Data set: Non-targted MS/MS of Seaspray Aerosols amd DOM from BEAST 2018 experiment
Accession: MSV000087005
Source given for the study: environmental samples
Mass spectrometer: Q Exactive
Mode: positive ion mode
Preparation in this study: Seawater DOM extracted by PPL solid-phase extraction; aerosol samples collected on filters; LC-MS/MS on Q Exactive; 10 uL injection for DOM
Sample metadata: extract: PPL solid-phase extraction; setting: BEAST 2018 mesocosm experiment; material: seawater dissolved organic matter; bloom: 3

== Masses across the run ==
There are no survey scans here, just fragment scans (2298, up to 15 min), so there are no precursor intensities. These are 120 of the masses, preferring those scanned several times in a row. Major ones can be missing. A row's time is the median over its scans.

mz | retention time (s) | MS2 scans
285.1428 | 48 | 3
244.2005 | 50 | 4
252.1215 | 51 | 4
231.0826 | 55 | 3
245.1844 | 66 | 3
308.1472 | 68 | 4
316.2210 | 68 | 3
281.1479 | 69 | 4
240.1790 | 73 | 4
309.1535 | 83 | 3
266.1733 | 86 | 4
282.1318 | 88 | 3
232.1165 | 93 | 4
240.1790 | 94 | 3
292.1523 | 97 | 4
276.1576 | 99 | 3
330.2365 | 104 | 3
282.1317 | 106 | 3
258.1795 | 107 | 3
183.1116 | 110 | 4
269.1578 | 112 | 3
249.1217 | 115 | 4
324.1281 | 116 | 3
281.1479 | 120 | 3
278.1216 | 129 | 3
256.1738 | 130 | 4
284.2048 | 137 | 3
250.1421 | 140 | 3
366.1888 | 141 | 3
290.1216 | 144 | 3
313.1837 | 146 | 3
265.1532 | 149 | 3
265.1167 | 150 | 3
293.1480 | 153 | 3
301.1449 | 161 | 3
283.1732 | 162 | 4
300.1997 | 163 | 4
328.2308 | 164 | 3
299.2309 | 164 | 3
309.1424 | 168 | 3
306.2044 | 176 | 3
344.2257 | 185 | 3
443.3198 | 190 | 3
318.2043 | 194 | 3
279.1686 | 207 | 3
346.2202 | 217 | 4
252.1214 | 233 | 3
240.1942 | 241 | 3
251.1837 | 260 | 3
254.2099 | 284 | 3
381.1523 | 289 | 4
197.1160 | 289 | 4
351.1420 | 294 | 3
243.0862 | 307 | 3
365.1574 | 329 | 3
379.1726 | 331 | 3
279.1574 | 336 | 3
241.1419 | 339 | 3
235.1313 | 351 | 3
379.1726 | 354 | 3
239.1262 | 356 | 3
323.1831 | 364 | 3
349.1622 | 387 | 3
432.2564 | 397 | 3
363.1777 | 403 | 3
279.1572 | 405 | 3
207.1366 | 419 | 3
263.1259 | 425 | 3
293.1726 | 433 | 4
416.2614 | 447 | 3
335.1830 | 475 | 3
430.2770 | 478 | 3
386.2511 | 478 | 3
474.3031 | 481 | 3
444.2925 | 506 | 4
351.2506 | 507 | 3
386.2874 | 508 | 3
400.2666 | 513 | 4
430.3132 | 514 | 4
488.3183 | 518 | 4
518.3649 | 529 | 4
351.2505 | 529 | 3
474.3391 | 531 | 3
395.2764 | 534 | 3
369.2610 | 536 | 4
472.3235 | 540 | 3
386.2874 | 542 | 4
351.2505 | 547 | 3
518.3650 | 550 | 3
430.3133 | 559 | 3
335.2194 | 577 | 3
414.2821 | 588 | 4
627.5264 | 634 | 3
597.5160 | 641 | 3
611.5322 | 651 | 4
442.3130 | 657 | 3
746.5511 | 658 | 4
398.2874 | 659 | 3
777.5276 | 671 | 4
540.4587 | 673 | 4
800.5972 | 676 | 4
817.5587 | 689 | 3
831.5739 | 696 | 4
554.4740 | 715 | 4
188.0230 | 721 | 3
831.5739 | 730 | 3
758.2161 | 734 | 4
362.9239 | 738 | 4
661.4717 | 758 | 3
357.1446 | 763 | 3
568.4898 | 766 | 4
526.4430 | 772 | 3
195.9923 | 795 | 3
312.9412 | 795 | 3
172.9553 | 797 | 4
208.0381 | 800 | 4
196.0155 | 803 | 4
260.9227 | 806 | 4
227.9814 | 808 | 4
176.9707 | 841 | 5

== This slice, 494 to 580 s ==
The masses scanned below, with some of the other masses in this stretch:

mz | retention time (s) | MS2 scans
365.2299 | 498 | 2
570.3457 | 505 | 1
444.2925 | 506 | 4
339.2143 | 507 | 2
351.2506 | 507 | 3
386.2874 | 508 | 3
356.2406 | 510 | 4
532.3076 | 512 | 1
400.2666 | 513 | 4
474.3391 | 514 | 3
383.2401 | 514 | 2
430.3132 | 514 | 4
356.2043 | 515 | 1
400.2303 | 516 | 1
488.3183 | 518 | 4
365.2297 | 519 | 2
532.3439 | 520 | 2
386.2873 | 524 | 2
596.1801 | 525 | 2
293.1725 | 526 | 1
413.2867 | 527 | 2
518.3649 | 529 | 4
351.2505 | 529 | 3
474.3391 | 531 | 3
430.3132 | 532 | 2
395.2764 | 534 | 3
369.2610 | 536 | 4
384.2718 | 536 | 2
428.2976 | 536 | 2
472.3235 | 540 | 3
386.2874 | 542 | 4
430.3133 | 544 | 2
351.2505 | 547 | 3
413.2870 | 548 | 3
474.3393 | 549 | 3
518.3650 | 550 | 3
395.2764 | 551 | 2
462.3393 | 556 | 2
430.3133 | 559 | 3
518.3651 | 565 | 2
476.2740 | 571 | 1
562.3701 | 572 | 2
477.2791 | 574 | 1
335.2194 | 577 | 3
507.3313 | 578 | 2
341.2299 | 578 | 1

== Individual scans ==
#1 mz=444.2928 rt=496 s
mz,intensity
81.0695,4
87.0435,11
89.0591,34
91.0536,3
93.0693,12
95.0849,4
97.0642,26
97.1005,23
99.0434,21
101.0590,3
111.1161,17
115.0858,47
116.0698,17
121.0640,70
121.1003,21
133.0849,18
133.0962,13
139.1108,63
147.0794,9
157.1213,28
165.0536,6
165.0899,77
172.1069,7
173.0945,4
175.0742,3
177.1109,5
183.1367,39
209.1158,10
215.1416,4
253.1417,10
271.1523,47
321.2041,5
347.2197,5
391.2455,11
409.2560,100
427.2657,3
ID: Likely formula C23H38O7 ([M+NH4]+, ion C23H42NO7+).
Peak assignments:
409.2560 = C23H37O6+ loss of H2O + NH3
391.2455 = C23H35O5+ loss of 2 H2O + NH3
347.2197 = C21H31O4+
271.1523 = C14H23O5+ loss of C9H19NO2
253.1417 = C14H21O4+ loss of C9H21NO3
215.1416 = C15H19O+
209.1158 = C12H17O3+
183.1367 = C11H19O2+
177.1109 = C8H17O4+
165.0899 = C10H13O2+
165.0536 = C9H9O3+
157.1213 = C9H17O2+
147.0794 = C10H11O+
139.1108 = C9H15O+
133.0849 = C6H13O3+
121.1003 = C9H13+
121.0640 = C8H9O+
111.1161 = C8H15+
99.0434 = C5H7O2+
97.1005 = C7H13+
97.0642 = C6H9O+
95.0849 = C7H11+
93.0693 = C7H9+
89.0591 = C4H9O2+
87.0435 = C4H7O2+

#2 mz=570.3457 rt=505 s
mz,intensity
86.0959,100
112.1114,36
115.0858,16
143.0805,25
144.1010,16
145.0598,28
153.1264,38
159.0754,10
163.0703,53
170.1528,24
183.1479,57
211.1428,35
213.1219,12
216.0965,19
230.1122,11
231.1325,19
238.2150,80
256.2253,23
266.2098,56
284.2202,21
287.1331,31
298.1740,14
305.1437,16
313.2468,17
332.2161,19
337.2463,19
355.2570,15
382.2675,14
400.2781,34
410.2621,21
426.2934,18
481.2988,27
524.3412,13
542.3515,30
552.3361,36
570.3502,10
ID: Likely formula C27H47N5O8 ([M+H]+, ion C27H48N5O8+). Class: Peptidomimetics.
Peak assignments:
570.3502 = precursor
552.3361 = C27H46N5O7+ loss of H2O
542.3515 = C26H48N5O7+ loss of CO
524.3412 = C26H46N5O6+ loss of CH2O2
481.2988 = C24H41N4O6+ loss of C3H7NO2
426.2934 = C22H40N3O5+ loss of C5H8N2O3
410.2621 = C21H36N3O5+ loss of C6H12N2O3
400.2781 = C20H38N3O5+ loss of C7H10N2O3
382.2675 = C20H36N3O4+ loss of C7H12N2O4
355.2570 = C19H35N2O4+
337.2463 = C19H33N2O3+
332.2161 = C15H30N3O5+
313.2468 = C17H33N2O3+
305.1437 = C11H21N4O6+
298.1740 = C14H24N3O4+
287.1331 = C11H19N4O5+
284.2202 = C16H30NO3+
266.2098 = C16H28NO2+
256.2253 = C15H30NO2+
238.2150 = C15H28NO+
231.1325 = C10H19N2O4+
230.1122 = C9H16N3O4+
216.0965 = C8H14N3O4+
213.1219 = C10H17N2O3+
211.1428 = C11H19N2O2+
183.1479 = C10H19N2O+
170.1528 = C10H20NO+
163.0703 = C5H11N2O4+
159.0754 = C6H11N2O3+
153.1264 = C10H17O+
145.0598 = C5H9N2O3+
144.1010 = C7H14NO2+
143.0805 = C6H11N2O2+
115.0858 = C5H11N2O+
112.1114 = C7H14N+
86.0959 = C5H12N+

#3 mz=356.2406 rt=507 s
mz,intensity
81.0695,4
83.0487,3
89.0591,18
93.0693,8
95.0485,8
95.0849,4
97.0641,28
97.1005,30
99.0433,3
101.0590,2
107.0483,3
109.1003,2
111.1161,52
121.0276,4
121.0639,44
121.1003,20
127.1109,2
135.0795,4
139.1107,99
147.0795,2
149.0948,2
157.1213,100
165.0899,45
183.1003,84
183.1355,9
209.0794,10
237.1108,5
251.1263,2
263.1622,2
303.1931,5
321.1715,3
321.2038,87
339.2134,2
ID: Ion formula C19H34NO5+; adduct and structure open.
Peak assignments:
321.2038 = C19H29O4+ loss of H2O + NH3
303.1931 = C19H27O3+ loss of 2 H2O + NH3
183.1003 = C10H15O3+ loss of C9H19NO2
165.0899 = C10H13O2+ loss of C9H21NO3
157.1213 = C9H17O2+ loss of C10H17NO3
139.1107 = C9H15O+
135.0795 = C9H11O+
121.1003 = C9H13+
121.0639 = C8H9O+
121.0276 = C7H5O2+
111.1161 = C8H15+
97.1005 = C7H13+
97.0641 = C6H9O+
95.0485 = C6H7O+
93.0693 = C7H9+
81.0695 = C6H9+

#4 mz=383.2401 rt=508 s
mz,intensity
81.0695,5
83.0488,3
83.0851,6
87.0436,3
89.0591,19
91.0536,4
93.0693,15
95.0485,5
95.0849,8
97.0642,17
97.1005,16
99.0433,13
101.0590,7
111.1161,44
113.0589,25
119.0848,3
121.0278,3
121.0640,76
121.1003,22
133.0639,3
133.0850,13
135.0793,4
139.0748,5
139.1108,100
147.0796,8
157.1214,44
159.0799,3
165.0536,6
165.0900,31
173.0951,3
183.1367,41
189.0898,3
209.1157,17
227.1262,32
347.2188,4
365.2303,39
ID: Ion formula C21H35O6+; adduct and structure open.
Peak assignments:
365.2303 = C21H33O5+ loss of H2O
347.2188 = C21H31O4+ loss of 2 H2O
227.1262 = C12H19O4+ loss of C9H16O2
209.1157 = C12H17O3+ loss of C9H18O3
183.1367 = C11H19O2+
165.0900 = C10H13O2+
165.0536 = C9H9O3+
157.1214 = C9H17O2+
147.0796 = C10H11O+
139.1108 = C9H15O+
139.0748 = C8H11O2+
121.1003 = C9H13+
121.0640 = C8H9O+
113.0589 = C6H9O2+
111.1161 = C8H15+
101.0590 = C5H9O2+
99.0433 = C5H7O2+
97.1005 = C7H13+
97.0642 = C6H9O+
95.0849 = C7H11+
95.0485 = C6H7O+
93.0693 = C7H9+
83.0851 = C6H11+
81.0695 = C6H9+

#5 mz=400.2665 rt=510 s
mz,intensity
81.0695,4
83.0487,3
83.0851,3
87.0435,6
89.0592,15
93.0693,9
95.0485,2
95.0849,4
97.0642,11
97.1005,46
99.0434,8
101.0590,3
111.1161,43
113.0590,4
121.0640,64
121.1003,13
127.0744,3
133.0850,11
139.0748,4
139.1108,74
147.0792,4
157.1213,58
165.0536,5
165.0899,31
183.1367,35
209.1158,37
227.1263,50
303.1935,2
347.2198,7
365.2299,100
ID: Likely formula C21H34O6 ([M+NH4]+, ion C21H38NO6+).
Peak assignments:
365.2299 = C21H33O5+ loss of H2O + NH3
347.2198 = C21H31O4+ loss of 2 H2O + NH3
227.1263 = C12H19O4+ loss of C9H19NO2
209.1158 = C12H17O3+ loss of C9H21NO3
183.1367 = C11H19O2+
165.0899 = C10H13O2+
165.0536 = C9H9O3+
157.1213 = C9H17O2+
147.0792 = C10H11O+
139.1108 = C9H15O+
121.1003 = C9H13+
121.0640 = C8H9O+
113.0590 = C6H9O2+
111.1161 = C8H15+
99.0434 = C5H7O2+
97.1005 = C7H13+
97.0642 = C6H9O+
93.0693 = C7H9+
87.0435 = C4H7O2+
81.0695 = C6H9+

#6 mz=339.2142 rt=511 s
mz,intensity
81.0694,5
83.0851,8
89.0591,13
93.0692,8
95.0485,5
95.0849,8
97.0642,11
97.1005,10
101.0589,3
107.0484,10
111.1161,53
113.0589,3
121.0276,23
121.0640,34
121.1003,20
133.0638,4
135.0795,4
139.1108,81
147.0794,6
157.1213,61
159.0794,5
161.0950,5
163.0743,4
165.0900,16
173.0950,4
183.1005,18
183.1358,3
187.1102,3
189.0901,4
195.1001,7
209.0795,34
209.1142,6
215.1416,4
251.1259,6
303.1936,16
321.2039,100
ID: Ion formula C19H31O5+; adduct and structure open.
Peak assignments:
321.2039 = C19H29O4+ loss of H2O
303.1936 = C19H27O3+ loss of 2 H2O
251.1259 = C14H19O4+ loss of C5H12O
209.0795 = C11H13O4+ loss of C8H18O
195.1001 = C11H15O3+ loss of C8H16O2
183.1005 = C10H15O3+ loss of C9H16O2
165.0900 = C10H13O2+ loss of C9H18O3
163.0743 = C10H11O2+ loss of C9H20O3
161.0950 = C11H13O+ loss of C8H18O4
159.0794 = C11H11O+
157.1213 = C9H17O2+ loss of C10H14O3
147.0794 = C10H11O+ loss of C9H20O4
139.1108 = C9H15O+
133.0638 = C9H9O+
121.1003 = C9H13+
121.0640 = C8H9O+
121.0276 = C7H5O2+
111.1161 = C8H15+
107.0484 = C7H7O+
97.1005 = C7H13+
97.0642 = C6H9O+
95.0849 = C7H11+
95.0485 = C6H7O+
93.0692 = C7H9+
83.0851 = C6H11+
81.0694 = C6H9+

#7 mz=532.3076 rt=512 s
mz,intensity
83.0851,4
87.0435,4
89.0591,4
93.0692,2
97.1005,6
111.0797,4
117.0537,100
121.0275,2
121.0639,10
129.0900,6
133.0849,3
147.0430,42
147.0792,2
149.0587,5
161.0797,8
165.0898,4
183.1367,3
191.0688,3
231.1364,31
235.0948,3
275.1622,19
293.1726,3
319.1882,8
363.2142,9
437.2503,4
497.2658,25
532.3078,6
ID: Likely formula C26H42O10 ([M+NH4]+, ion C26H46NO10+).
Peak assignments:
532.3078 = precursor
275.1622 = C17H23O3+
231.1364 = C15H19O2+
161.0797 = C7H13O4+
149.0587 = C9H9O2+
147.0430 = C9H7O2+
129.0900 = C7H13O2+
121.0639 = C8H9O+
117.0537 = C5H9O3+
97.1005 = C7H13+
89.0591 = C4H9O2+

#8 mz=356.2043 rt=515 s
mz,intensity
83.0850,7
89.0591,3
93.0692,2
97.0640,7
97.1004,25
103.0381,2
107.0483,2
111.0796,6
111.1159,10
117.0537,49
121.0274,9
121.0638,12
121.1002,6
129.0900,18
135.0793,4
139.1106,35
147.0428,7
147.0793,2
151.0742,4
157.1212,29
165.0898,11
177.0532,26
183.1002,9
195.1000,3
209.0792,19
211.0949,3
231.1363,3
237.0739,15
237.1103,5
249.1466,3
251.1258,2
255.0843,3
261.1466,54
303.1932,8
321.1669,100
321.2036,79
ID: Likely formula C18H26O6 ([M+NH4]+, ion C18H30NO6+).
Peak assignments:
321.1669 = C18H25O5+ loss of H2O + NH3
261.1466 = C16H21O3+
237.1103 = C13H17O4+ loss of C5H13NO2
209.0792 = C11H13O4+ loss of C7H17NO2
183.1002 = C10H15O3+ loss of C8H15NO3
177.0532 = C10H9O3+
165.0898 = C10H13O2+ loss of C8H17NO4
157.1212 = C9H17O2+ loss of C9H13NO4
151.0742 = C9H11O2+
147.0428 = C9H7O2+
139.1106 = C9H15O+
129.0900 = C7H13O2+
121.1002 = C9H13+
121.0638 = C8H9O+
121.0274 = C7H5O2+
117.0537 = C5H9O3+
111.1159 = C8H15+
111.0796 = C7H11O+
97.1004 = C7H13+
97.0640 = C6H9O+
83.0850 = C6H11+

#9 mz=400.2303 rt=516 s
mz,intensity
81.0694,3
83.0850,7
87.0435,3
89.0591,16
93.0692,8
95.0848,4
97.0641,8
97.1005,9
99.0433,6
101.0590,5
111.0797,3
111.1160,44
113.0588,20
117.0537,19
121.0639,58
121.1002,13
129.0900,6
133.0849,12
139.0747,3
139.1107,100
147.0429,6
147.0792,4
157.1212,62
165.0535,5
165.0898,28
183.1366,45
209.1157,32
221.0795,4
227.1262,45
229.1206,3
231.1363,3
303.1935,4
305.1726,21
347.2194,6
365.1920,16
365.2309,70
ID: Likely formula C20H30O7 ([M+NH4]+, ion C20H34NO7+).
Peak assignments:
305.1726 = C18H25O4+
227.1262 = C12H19O4+ loss of C8H15NO3
209.1157 = C12H17O3+ loss of C8H17NO4
183.1366 = C11H19O2+
165.0898 = C10H13O2+
165.0535 = C9H9O3+
157.1212 = C9H17O2+
147.0429 = C9H7O2+
139.1107 = C9H15O+
133.0849 = C6H13O3+
129.0900 = C7H13O2+
121.1002 = C9H13+
121.0639 = C8H9O+
117.0537 = C5H9O3+
113.0588 = C6H9O2+
111.1160 = C8H15+
101.0590 = C5H9O2+
99.0433 = C5H7O2+
97.1005 = C7H13+
97.0641 = C6H9O+
93.0692 = C7H9+
89.0591 = C4H9O2+
83.0850 = C6H11+

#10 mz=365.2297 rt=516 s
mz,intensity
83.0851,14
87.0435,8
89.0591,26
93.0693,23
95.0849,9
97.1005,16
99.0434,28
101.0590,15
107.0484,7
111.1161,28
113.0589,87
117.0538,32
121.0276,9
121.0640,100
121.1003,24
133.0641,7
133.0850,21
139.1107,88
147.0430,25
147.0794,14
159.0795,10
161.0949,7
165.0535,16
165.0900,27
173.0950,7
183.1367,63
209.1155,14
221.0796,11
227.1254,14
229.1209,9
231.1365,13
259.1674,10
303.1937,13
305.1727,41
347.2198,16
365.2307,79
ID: Ion formula C21H33O5+; adduct and structure open.
Peak assignments:
365.2307 = precursor
347.2198 = C21H31O4+ loss of H2O
305.1727 = C18H25O4+ loss of C3H8O
303.1937 = C19H27O3+ loss of C2H6O2
259.1674 = C17H23O2+ loss of C4H10O3
231.1365 = C15H19O2+ loss of C6H14O3
227.1254 = C12H19O4+ loss of C9H14O
221.0796 = C12H13O4+ loss of C9H20O
209.1155 = C12H17O3+ loss of C9H16O2
183.1367 = C11H19O2+ loss of C10H14O3
173.0950 = C12H13O+ loss of C9H20O4
165.0900 = C10H13O2+
165.0535 = C9H9O3+
161.0949 = C11H13O+
159.0795 = C11H11O+
147.0794 = C10H11O+
147.0430 = C9H7O2+
139.1107 = C9H15O+
133.0641 = C9H9O+
121.1003 = C9H13+
121.0640 = C8H9O+
121.0276 = C7H5O2+
117.0538 = C5H9O3+
113.0589 = C6H9O2+
111.1161 = C8H15+
107.0484 = C7H7O+
101.0590 = C5H9O2+
99.0434 = C5H7O2+
97.1005 = C7H13+
95.0849 = C7H11+
93.0693 = C7H9+
87.0435 = C4H7O2+
83.0851 = C6H11+

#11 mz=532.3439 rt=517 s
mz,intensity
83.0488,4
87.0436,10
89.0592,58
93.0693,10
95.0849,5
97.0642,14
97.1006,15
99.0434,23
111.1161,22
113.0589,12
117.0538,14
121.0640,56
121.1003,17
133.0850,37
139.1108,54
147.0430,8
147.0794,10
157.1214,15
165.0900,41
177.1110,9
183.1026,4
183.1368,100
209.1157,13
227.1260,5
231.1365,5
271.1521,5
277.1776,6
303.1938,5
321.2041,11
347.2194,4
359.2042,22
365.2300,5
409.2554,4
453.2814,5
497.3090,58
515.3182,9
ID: Likely formula C27H46O9 ([M+NH4]+, ion C27H50NO9+).
Peak assignments:
515.3182 = C27H47O9+ loss of NH3
497.3090 = C27H45O8+ loss of H2O + NH3
453.2814 = C25H41O7+
359.2042 = C18H31O7+ loss of C9H19NO2
277.1776 = C17H25O3+
271.1521 = C14H23O5+
231.1365 = C15H19O2+
227.1260 = C12H19O4+
209.1157 = C12H17O3+
183.1368 = C11H19O2+
177.1110 = C8H17O4+
165.0900 = C10H13O2+
157.1214 = C9H17O2+
147.0794 = C10H11O+
147.0430 = C9H7O2+
139.1108 = C9H15O+
133.0850 = C6H13O3+
121.1003 = C9H13+
121.0640 = C8H9O+
117.0538 = C5H9O3+
113.0589 = C6H9O2+
111.1161 = C8H15+
99.0434 = C5H7O2+
97.1006 = C7H13+
97.0642 = C6H9O+
95.0849 = C7H11+
93.0693 = C7H9+
89.0592 = C4H9O2+
87.0436 = C4H7O2+

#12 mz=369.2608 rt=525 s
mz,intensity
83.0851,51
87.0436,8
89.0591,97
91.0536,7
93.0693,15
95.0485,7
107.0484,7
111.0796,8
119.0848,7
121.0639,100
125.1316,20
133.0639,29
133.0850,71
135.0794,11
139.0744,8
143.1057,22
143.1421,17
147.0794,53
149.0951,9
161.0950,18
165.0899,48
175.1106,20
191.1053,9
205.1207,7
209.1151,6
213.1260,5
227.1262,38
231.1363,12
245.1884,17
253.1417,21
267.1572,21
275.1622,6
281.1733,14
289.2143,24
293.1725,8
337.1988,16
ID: Likely formula C21H36O5 ([M+H]+, ion C21H37O5+).
Peak assignments:
289.2143 = C19H29O2+
281.1733 = C16H25O4+ loss of C5H12O
267.1572 = C15H23O4+ loss of C6H14O
253.1417 = C14H21O4+ loss of C7H16O
227.1262 = C12H19O4+ loss of C9H18O
209.1151 = C12H17O3+ loss of C9H20O2
191.1053 = C12H15O2+
175.1106 = C12H15O+
165.0899 = C10H13O2+
161.0950 = C11H13O+
149.0951 = C10H13O+
147.0794 = C10H11O+
143.1421 = C9H19O+
143.1057 = C8H15O2+
139.0744 = C8H11O2+
135.0794 = C9H11O+
133.0639 = C9H9O+
125.1316 = C9H17+
121.0639 = C8H9O+
119.0848 = C9H11+
111.0796 = C7H11O+
107.0484 = C7H7O+
95.0485 = C6H7O+
93.0693 = C7H9+
91.0536 = C7H7+
87.0436 = C4H7O2+
83.0851 = C6H11+

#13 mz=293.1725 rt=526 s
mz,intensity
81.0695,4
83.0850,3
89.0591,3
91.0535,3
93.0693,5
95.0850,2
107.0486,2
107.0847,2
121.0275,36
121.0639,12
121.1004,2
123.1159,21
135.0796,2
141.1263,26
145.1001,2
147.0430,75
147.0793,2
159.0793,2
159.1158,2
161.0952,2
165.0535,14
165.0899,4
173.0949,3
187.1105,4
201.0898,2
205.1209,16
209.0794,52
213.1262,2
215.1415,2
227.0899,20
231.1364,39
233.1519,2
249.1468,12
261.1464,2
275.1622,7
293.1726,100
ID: Ion formula C17H25O4+; adduct and structure open.
Peak assignments:
293.1726 = precursor
275.1622 = C17H23O3+ loss of H2O
249.1468 = C15H21O3+ loss of C2H4O
231.1364 = C15H19O2+ loss of C2H6O2
209.0794 = C11H13O4+ loss of C6H12
205.1209 = C13H17O2+ loss of C4H8O2
187.1105 = C13H15O+ loss of C4H10O3
165.0899 = C10H13O2+ loss of C7H12O2
165.0535 = C9H9O3+ loss of C8H16O
147.0430 = C9H7O2+ loss of C8H18O2
141.1263 = C9H17O+ loss of C8H8O3
123.1159 = C9H15+ loss of C8H10O4
121.0639 = C8H9O+ loss of C9H16O3
121.0275 = C7H5O2+ loss of C10H20O2
93.0693 = C7H9+
91.0535 = C7H7+
83.0850 = C6H11+
81.0695 = C6H9+

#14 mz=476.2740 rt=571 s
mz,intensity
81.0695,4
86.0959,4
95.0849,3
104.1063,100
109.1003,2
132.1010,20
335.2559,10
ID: Best ion formula, uncertain: C23H43NO7P+. The call may need more than this one scan.
Peak assignments:
335.2559 = C21H35O3+ loss of C2H8NO4P
132.1010 = C6H14NO2+
104.1063 = C5H14NO+

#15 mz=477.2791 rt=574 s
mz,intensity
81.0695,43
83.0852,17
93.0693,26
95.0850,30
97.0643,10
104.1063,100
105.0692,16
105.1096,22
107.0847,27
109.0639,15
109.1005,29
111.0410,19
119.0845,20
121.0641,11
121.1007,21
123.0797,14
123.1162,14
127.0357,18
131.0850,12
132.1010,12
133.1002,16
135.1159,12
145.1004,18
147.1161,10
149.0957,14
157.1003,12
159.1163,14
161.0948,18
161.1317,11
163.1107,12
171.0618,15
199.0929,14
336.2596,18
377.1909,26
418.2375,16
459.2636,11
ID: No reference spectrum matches. Formula: undetermined. Fragments with one fitting formula: 163.1107 C11H15O+, 161.1317 C12H17+, 157.1003 C12H13+, 147.1161 C11H15+, 145.1004 C11H13+, 135.1159 C10H15+, 133.1002 C10H13+, 132.1010 C6H14NO2+, 131.0850 C10H11+, 123.1162 C9H15+, 123.0797 C8H11O+, 121.1007 C9H13+, 121.0641 C8H9O+, 119.0845 C9H11+, 109.1005 C8H13+, 109.0639 C7H9O+, 107.0847 C8H11+, 105.0692 C8H9+, 104.1063 C5H14NO+, 97.0643 C6H9O+, 95.0850 C7H11+, 93.0693 C7H9+, 83.0852 C6H11+, 81.0695 C6H9+.

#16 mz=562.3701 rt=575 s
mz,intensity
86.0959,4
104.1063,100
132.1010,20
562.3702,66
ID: Best ion formula, uncertain: C32H52NO7+. Class: Glycerolipids.
Peak assignments:
562.3702 = precursor
132.1010 = C6H14NO2+
104.1063 = C5H14NO+
86.0959 = C5H12N+

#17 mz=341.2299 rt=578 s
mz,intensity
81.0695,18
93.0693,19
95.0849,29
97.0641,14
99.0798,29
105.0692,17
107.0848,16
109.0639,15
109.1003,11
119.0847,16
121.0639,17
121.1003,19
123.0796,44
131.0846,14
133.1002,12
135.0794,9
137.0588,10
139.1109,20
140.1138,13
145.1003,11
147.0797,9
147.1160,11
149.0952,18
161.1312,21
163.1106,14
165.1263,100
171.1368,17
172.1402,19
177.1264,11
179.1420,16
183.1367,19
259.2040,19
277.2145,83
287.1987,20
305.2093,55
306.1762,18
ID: Likely formula C19H32O5 ([M+H]+, ion C19H33O5+).
Peak assignments:
305.2093 = C19H29O3+ loss of 2 H2O
287.1987 = C19H27O2+ loss of 3 H2O
277.2145 = C18H29O2+ loss of CH2O2 + H2O
259.2040 = C18H27O+
183.1367 = C11H19O2+ loss of C8H14O3
179.1420 = C12H19O+ loss of C7H14O4
177.1264 = C12H17O+ loss of C7H16O4
171.1368 = C10H19O2+ loss of C9H14O3
165.1263 = C11H17O+ loss of C8H16O4
163.1106 = C11H15O+ loss of C8H18O4
161.1312 = C12H17+ loss of C7H16O5
149.0952 = C10H13O+ loss of C9H20O4
147.1160 = C11H15+ loss of C8H18O5
147.0797 = C10H11O+
145.1003 = C11H13+
139.1109 = C9H15O+
137.0588 = C8H9O2+
135.0794 = C9H11O+
133.1002 = C10H13+
131.0846 = C10H11+
123.0796 = C8H11O+
121.1003 = C9H13+
121.0639 = C8H9O+
119.0847 = C9H11+
109.1003 = C8H13+
109.0639 = C7H9O+
107.0848 = C8H11+
105.0692 = C8H9+
99.0798 = C6H11O+
97.0641 = C6H9O+
95.0849 = C7H11+
93.0693 = C7H9+
81.0695 = C6H9+

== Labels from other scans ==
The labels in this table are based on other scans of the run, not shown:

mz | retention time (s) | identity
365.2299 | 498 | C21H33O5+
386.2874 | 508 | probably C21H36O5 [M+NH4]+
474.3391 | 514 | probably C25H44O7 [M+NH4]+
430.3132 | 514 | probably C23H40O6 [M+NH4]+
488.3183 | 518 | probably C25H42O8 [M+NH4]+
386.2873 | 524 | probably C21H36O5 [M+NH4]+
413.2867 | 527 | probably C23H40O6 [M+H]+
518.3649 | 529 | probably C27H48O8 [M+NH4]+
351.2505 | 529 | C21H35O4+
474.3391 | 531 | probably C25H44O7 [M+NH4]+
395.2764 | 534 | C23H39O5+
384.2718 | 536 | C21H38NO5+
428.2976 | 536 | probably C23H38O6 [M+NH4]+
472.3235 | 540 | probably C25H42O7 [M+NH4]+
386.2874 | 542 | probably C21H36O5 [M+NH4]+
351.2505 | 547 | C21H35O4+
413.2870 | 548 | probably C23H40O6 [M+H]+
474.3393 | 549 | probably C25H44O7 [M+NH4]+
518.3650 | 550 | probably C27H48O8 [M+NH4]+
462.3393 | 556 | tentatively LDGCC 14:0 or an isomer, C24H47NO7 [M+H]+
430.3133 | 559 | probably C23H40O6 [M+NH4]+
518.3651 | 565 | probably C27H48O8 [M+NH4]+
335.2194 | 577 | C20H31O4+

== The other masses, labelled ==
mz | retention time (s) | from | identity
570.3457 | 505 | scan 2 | probably C27H47N5O8 [M+H]+
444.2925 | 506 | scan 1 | probably C23H38O7 [M+NH4]+
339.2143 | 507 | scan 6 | C19H31O5+
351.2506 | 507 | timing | probably [M+H-H2O]+ of the molecule that gives 386.2874 (C21H36O5)
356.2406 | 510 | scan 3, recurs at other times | C19H34NO5+ (perhaps background, or a peak's tail)
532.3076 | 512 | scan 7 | probably C26H42O10 [M+NH4]+
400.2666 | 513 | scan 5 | probably C21H34O6 [M+NH4]+
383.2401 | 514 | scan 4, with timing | probably [M+H]+ of the molecule that gives 400.2666 (C21H34O6)
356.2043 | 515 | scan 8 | probably C18H26O6 [M+NH4]+
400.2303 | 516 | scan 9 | probably C20H30O7 [M+NH4]+
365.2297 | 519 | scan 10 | C21H33O5+
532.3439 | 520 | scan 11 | probably C27H46O9 [M+NH4]+
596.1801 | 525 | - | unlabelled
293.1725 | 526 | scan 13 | C17H25O4+
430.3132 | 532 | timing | probably [M+NH4]+ of the molecule that gives 413.2867 (C23H40O6)
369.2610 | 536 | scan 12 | probably C21H36O5 [M+H]+
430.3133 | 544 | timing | probably [M+NH4]+ of the molecule that gives 413.2870 (C23H40O6)
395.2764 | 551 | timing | probably [M+H-H2O]+ of the molecule that gives 413.2870 (C23H40O6)
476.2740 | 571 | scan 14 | tentatively C23H43NO7P+
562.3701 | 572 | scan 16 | tentatively C32H52NO7+
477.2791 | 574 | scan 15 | unlabelled
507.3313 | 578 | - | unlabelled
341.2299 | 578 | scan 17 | probably C19H32O5 [M+H]+

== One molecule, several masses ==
- At 508 s, 2 masses probably come from one molecule, C21H36O5: 386.2874 [M+NH4]+ and 351.2506 [M+H-H2O]+.
- At 513 s, 2 masses probably come from one molecule, C21H34O6: 400.2666 [M+NH4]+ and 383.2401 [M+H]+.
- At 527 s, 2 masses probably come from one molecule, C23H40O6: 413.2867 [M+H]+ and 430.3132 [M+NH4]+.
- At 548 s, 3 masses probably come from one molecule, C23H40O6: 413.2870 [M+H]+, 430.3133 [M+NH4]+ and 395.2764 [M+H-H2O]+.